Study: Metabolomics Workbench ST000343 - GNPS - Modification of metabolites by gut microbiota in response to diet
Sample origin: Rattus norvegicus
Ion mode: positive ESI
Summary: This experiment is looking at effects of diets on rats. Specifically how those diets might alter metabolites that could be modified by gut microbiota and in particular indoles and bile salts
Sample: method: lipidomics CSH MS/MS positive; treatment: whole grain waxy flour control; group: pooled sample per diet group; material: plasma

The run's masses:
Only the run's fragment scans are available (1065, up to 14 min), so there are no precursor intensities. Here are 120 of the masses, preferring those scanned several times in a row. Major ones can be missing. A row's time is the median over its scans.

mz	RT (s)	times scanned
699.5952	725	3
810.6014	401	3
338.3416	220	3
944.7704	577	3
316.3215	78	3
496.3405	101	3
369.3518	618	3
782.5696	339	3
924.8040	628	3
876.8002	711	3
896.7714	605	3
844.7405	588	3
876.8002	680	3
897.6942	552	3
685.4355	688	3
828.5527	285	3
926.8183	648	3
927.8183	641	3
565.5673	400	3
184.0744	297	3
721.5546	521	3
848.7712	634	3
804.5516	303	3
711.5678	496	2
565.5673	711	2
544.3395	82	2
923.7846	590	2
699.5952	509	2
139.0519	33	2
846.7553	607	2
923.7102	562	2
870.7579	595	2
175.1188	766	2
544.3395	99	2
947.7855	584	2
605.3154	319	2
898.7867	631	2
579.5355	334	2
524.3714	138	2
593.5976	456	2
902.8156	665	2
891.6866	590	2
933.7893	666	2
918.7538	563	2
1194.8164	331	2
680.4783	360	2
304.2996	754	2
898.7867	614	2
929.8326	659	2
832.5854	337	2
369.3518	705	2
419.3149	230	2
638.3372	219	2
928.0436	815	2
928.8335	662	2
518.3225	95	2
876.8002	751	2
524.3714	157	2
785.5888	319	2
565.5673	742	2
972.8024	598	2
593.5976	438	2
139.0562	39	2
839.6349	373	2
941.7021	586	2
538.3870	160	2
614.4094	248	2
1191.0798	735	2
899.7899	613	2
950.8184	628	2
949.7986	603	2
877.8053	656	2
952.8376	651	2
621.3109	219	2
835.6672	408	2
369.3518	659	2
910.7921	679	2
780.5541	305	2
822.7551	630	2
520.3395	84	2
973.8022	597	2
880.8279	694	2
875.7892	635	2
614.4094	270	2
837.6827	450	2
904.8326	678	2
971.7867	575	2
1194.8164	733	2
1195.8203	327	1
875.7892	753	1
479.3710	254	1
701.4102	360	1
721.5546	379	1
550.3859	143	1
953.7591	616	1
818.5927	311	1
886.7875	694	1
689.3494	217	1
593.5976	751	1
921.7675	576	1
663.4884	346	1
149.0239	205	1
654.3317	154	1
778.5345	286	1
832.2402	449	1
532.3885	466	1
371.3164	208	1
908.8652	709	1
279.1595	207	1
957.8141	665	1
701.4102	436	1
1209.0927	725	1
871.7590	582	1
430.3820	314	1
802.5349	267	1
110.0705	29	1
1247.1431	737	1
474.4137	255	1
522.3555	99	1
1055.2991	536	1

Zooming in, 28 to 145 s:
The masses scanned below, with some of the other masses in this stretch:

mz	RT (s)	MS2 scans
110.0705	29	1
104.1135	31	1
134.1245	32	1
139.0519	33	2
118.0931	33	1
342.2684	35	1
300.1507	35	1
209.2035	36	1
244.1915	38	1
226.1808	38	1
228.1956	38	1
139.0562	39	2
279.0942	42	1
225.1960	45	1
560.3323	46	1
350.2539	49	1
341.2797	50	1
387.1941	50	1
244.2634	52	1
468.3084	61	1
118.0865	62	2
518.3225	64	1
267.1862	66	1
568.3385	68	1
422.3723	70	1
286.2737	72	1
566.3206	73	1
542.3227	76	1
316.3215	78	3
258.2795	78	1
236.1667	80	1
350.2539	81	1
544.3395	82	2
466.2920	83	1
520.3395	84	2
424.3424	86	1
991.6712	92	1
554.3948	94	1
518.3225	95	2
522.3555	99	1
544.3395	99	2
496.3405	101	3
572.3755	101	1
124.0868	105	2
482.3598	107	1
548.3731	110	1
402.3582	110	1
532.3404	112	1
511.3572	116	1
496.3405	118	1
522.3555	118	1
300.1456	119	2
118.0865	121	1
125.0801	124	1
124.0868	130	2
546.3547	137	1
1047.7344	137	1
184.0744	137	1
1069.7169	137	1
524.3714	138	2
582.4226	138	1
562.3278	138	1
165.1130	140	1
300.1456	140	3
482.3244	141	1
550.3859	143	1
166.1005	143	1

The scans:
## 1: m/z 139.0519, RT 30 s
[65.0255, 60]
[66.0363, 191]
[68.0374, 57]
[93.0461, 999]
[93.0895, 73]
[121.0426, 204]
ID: Losses from the precursor: CH2O2 to 93.0461. Tentative formulas, best first: C4H12O3P+, score 0.67. Top candidate: [M+H]+ of C4H11O3P.

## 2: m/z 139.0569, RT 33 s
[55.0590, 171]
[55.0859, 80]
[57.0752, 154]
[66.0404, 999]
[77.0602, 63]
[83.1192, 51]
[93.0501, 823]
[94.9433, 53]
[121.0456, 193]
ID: Losses from the precursor: H2O to 121.0456, CH2O2 to 93.0501.

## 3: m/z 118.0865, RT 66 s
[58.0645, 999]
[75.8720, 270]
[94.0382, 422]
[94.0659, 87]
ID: Ion formula C5H12NO2+; adduct and structure open.
Peaks:
- m/z 58.0645 C3H8N+

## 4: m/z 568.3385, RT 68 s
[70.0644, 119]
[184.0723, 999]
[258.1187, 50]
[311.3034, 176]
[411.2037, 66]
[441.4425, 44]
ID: Likely the lipid LPC 22:6 (C30H50NO7P, [M+H]+). This scan alone may not settle the call.
Peaks:
- m/z 70.0644 C4H8N+
- m/z 184.0723 C5H15NO4P+

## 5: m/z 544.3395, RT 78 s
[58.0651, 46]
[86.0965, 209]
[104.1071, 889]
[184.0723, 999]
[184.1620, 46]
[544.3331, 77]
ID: lysophosphatidylcholine; LPC 20:4; C28H50NO7P; [M+H]+.
Peaks:
- m/z 58.0651 C3H8N+
- m/z 86.0965 C5H12N+
- m/z 104.1071 C5H14NO+
- m/z 184.0723 C5H15NO4P+
- m/z 544.3331 C28H51NO7P+ precursor

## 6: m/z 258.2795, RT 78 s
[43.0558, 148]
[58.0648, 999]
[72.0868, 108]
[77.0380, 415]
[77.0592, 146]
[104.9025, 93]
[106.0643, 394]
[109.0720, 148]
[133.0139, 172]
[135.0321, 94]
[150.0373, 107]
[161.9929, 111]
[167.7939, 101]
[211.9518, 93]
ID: Tentative composition C16H36NO+.

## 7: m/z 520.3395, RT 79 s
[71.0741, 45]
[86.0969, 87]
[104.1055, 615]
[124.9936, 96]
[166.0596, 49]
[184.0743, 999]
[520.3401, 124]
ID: Likely formula C26H50NO7P ([M+H]+, ion C26H51NO7P+). Class: Glycerophospholipids. This scan alone may not settle the call.
Peaks:
- m/z 86.0969 C5H12N+
- m/z 520.3401 C26H51NO7P+ precursor

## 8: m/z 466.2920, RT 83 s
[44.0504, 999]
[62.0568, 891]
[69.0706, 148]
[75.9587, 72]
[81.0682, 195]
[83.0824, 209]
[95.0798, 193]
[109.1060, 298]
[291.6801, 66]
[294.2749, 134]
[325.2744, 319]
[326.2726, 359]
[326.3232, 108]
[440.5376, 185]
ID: LPE 17:1, C22H44NO7P, [M+H]+; lysophosphatidylethanolamine by its class-specific fragments.
Peaks:
- m/z 69.0706 C5H9+

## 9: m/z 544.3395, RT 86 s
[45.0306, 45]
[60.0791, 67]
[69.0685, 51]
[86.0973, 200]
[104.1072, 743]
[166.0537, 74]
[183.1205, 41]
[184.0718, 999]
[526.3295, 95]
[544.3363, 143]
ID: Fragments are those of a lysophosphatidylcholine. Mass fits LPC 20:4, C28H50NO7P, as [M+H]+.
Peaks:
- m/z 104.1072 C5H14NO+
- m/z 184.0718 C5H15NO4P+
- m/z 526.3295 C28H49NO6P+
- m/z 544.3363 C28H51NO7P+ precursor

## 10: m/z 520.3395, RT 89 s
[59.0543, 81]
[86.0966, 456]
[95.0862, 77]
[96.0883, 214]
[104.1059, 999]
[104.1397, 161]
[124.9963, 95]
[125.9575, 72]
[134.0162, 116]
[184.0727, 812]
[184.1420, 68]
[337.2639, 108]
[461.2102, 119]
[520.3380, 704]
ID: Lipid: LPC 18:2 (C26H50NO7P, [M+H]+). The chain is known only by its carbons and double bonds.
Peaks:
- m/z 86.0966 C5H12N+
- m/z 95.0862 C7H11+
- m/z 104.1059 C5H14NO+
- m/z 184.0727 C5H15NO4P+
- m/z 520.3380 C26H51NO7P+ precursor

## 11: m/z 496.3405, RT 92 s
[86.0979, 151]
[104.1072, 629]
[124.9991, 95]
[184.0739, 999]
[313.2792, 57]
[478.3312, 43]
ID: Fragments are those of a lysophosphatidylcholine. Mass fits LPC 16:0, C24H50NO7P, as [M+H]+. The spectrum gives chain length, not branching or attachment site.
Peaks:
- m/z 104.1072 C5H14NO+
- m/z 124.9991 C2H6O4P+

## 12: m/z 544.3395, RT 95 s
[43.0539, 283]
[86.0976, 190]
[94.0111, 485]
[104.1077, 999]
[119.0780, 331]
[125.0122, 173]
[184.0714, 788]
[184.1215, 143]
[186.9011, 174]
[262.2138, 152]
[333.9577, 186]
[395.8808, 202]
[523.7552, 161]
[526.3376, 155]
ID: [M+H]+ of LPC 20:4, C28H50NO7P (rule-based lipid annotation). The chain is known only by its carbons and double bonds.
Peaks:
- m/z 43.0539 C3H7+

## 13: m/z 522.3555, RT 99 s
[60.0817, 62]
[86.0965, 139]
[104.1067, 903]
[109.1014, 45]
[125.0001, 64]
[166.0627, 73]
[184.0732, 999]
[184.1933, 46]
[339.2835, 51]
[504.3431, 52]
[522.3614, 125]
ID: Level 3: LPC 18:1 | C26H52NO7P | [M+H]+.
Peaks:
- m/z 86.0965 C5H12N+
- m/z 104.1067 C5H14NO+
- m/z 109.1014 C8H13+
- m/z 125.0001 C2H6O4P+
- m/z 166.0627 C5H13NO3P+
- m/z 184.0732 C5H15NO4P+
- m/z 504.3431 C26H51NO6P+

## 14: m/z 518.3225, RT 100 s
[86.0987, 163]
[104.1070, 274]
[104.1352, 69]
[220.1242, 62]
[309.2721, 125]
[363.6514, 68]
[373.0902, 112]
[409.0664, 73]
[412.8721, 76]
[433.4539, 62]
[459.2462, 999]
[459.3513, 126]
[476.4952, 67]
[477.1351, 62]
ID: [M+Na]+ of LPC 16:0, C24H50NO7P.
Peaks:
- m/z 104.1070 C5H14NO+
- m/z 459.2462 C21H41NaO7P+

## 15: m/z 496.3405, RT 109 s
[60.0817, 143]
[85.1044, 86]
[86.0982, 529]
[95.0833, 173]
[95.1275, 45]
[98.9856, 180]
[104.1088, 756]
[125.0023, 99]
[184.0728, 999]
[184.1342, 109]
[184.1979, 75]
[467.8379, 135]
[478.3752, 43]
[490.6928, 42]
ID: Ion formula C24H51NO7P+; adduct and structure open. This scan alone may not settle the call. Much of the strong signal is not assigned to this ion.

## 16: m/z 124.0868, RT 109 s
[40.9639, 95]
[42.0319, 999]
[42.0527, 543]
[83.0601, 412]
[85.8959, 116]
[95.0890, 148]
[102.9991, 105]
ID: Tentative composition C6H10N3+. Much of the strong signal is not assigned to this ion.

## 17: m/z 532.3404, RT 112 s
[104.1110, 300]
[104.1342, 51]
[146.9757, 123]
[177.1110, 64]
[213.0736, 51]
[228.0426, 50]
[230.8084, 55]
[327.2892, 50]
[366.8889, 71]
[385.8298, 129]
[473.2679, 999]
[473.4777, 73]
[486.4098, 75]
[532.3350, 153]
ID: Tentative composition C27H51NO7P+.

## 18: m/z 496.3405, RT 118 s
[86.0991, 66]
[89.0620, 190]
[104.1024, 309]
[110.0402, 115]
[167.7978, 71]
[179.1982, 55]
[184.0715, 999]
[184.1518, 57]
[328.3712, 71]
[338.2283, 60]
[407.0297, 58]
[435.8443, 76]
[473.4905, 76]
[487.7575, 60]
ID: Ion formula C24H51NO7P+; adduct and structure open. Class: Glycerophospholipids.

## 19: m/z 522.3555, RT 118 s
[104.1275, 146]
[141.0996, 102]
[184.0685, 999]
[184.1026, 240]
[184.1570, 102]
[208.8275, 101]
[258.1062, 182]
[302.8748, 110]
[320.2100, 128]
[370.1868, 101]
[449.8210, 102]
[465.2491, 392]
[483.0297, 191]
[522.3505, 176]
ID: Tentative composition C26H53NO7P+. Much of the strong signal is not assigned to this ion.

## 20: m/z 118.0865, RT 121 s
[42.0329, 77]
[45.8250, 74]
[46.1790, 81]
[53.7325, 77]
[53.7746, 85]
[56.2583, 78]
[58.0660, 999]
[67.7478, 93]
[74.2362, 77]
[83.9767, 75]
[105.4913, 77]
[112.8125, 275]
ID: Tentative composition C5H12NO2+.

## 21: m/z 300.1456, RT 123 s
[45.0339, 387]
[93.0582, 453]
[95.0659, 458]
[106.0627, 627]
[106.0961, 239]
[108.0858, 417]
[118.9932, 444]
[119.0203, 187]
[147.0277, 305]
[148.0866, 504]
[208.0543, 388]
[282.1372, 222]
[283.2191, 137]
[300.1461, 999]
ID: Unassigned.

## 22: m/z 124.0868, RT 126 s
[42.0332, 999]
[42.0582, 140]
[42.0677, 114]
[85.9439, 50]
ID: Likely formula C6H9N3 ([M+H]+, ion C6H10N3+).
Structure candidates for C6H9N3 [M+H]+, most likely first:
- benzene-1,3,5-triamine, Nc1cc(N)cc(N)c1: 0.34
- none of these: 0.66
Peaks:
- m/z 42.0332 C2H4N+

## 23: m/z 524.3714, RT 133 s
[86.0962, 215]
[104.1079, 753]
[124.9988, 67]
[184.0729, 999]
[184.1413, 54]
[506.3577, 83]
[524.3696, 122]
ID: Lipid: LPC 18:0 (C26H54NO7P, [M+H]+). Branching and the place of the chain on the backbone are not determined.
Peaks:
- m/z 86.0962 C5H12N+
- m/z 124.9988 C2H6O4P+
- m/z 184.0729 C5H15NO4P+
- m/z 506.3577 C26H53NO6P+
- m/z 524.3696 C26H55NO7P+ precursor

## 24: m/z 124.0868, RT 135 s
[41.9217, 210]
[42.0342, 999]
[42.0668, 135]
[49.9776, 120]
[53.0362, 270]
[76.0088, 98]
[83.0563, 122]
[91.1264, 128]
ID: Tentatively 3,3'-Iminobispropanenitrile, N#CCCNCCC#N (C6H9N3, [M+H]+). Class: Organonitrogen compounds.
Structure candidates for C6H9N3 [M+H]+, most likely first:
- 3,3'-Iminobispropanenitrile, N#CCCNCCC#N: 0.65
- none of these: 0.35
Peaks:
- m/z 42.0342 C2H4N+

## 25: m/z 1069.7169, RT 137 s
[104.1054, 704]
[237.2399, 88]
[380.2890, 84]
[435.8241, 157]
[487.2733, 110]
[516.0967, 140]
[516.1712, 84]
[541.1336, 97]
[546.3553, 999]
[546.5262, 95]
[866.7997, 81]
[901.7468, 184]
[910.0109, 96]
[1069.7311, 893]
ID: Elutes with scan 23, and together they fit one molecule, C26H54NO7P, as [M+H]+ there and [2M+Na]+ here. The ion is then C52H108N2NaO14P2+.

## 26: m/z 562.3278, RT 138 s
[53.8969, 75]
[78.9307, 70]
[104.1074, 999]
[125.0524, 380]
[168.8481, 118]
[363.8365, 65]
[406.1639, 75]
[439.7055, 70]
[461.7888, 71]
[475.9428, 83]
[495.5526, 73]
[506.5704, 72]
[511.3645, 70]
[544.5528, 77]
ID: Elutes with scan 23, and the two masses fit one molecule, C26H54NO7P, as [M+H]+ there and [M+K]+ here. Likely the lipid LPC 18:0 (C26H54NO7P, [M+K]+). Another ion of the same compound would help confirm this.
Peaks:
- m/z 104.1074 C5H14NO+

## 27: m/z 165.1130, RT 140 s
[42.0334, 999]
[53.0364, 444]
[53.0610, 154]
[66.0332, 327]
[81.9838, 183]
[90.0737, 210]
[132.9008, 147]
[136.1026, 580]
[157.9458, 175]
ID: No confident match or formula.

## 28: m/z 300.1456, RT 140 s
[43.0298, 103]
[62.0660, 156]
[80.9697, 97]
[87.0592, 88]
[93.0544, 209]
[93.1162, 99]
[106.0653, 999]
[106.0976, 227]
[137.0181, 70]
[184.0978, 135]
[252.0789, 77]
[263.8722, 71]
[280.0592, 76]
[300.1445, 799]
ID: Unknown.

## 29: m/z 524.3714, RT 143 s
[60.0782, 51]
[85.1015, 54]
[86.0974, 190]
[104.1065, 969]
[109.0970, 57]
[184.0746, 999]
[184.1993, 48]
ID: Lipid LPC 18:0 (C26H54NO7P, [M+H]+), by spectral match. (lysophosphatidylcholine).
Peaks:
- m/z 104.1065 C5H14NO+
- m/z 184.0746 C12H10NO+

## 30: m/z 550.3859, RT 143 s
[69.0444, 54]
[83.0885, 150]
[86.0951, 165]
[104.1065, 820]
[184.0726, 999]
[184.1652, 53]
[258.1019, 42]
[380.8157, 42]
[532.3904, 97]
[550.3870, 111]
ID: LPC 20:1, C28H56NO7P, [M+H]+; lysophosphatidylcholine by its class-specific fragments. Double-bond position and branching are not determined.
Peaks:
- m/z 104.1065 C5H14NO+
- m/z 184.0726 C5H15NO4P+
- m/z 550.3870 C28H57NO7P+ precursor

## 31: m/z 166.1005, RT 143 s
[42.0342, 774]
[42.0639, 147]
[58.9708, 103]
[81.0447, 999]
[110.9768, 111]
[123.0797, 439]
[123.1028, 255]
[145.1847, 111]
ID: Not annotated.

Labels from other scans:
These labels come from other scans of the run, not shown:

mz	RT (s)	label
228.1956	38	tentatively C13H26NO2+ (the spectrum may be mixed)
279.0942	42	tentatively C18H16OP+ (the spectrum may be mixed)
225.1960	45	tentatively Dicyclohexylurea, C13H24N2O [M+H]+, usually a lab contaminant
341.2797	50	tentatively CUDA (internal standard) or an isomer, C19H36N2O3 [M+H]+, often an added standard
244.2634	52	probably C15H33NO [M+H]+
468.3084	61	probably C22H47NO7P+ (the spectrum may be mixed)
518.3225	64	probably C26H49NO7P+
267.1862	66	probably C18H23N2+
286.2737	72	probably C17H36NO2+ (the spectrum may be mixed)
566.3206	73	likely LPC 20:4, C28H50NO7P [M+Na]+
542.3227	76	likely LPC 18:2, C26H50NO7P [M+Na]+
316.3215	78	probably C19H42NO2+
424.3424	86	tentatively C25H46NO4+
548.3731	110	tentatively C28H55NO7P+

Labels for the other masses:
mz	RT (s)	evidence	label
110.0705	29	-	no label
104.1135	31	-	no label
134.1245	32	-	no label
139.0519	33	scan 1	no label
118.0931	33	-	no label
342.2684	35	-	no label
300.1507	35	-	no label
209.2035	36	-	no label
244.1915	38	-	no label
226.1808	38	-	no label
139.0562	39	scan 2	no label
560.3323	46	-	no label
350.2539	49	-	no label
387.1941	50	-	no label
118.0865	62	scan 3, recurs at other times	C5H12NO2+ (perhaps background, or a peak's tail)
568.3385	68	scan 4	likely LPC 22:6, C30H50NO7P [M+H]+
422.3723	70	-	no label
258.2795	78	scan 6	tentatively C16H36NO+
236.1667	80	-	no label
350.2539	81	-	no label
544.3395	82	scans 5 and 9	LPC 20:4, C28H50NO7P [M+H]+
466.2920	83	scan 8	LPE 17:1, C22H44NO7P [M+H]+
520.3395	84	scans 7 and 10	LPC 18:2, C26H50NO7P [M+H]+
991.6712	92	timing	probably [2M+H]+ of the molecule that gives 518.3225 (LPC 16:0)
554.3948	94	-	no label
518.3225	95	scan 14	LPC 16:0, C24H50NO7P [M+Na]+
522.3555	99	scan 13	LPC 18:1, C26H52NO7P [M+H]+
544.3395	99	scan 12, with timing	LPC 20:4, C28H50NO7P [M+H]+, though it may just be [M+Na]+ of the molecule that gives 522.3555 (LPC 18:1)
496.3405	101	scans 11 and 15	LPC 16:0, C24H50NO7P [M+H]+
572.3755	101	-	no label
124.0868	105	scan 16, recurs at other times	tentatively C6H10N3+ (the spectrum may be mixed) (perhaps background, or a peak's tail)
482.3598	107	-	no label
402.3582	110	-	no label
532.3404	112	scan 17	tentatively C27H51NO7P+
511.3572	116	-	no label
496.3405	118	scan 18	C24H51NO7P+
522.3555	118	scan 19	tentatively C26H53NO7P+ (the spectrum may be mixed)
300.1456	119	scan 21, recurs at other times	no label (perhaps background, or a peak's tail)
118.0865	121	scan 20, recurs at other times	tentatively C5H12NO2+ (perhaps background, or a peak's tail)
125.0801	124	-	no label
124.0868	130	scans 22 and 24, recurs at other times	tentatively 3,3'-Iminobispropanenitrile, C6H9N3 [M+H]+ (perhaps background, or a peak's tail)
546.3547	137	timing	probably [M+Na]+ of the molecule that gives 524.3714 (LPC 18:0)
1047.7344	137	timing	probably [2M+H]+ of the molecule that gives 524.3714 (LPC 18:0)
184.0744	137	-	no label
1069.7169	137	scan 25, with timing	probably [2M+Na]+ of the molecule that gives 524.3714 (LPC 18:0)
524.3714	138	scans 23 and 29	LPC 18:0, C26H54NO7P [M+H]+
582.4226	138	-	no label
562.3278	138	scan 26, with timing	probably [M+K]+ of the molecule that gives 524.3714 (LPC 18:0)
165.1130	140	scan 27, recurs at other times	no label (perhaps background, or a peak's tail)
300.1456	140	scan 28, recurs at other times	no label (perhaps background, or a peak's tail)
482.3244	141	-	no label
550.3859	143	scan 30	LPC 20:1, C28H56NO7P [M+H]+
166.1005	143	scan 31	no label

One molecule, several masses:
- At 95 s, 2 masses probably come from one molecule, LPC 16:0 (C24H50NO7P): 518.3225 [M+Na]+ and 991.6712 [2M+H]+.
- At 138 s, 5 masses probably come from one molecule, LPC 18:0 (C26H54NO7P): 524.3714 [M+H]+, 546.3547 [M+Na]+, 562.3278 [M+K]+, 1047.7344 [2M+H]+ and 1069.7169 [2M+Na]+.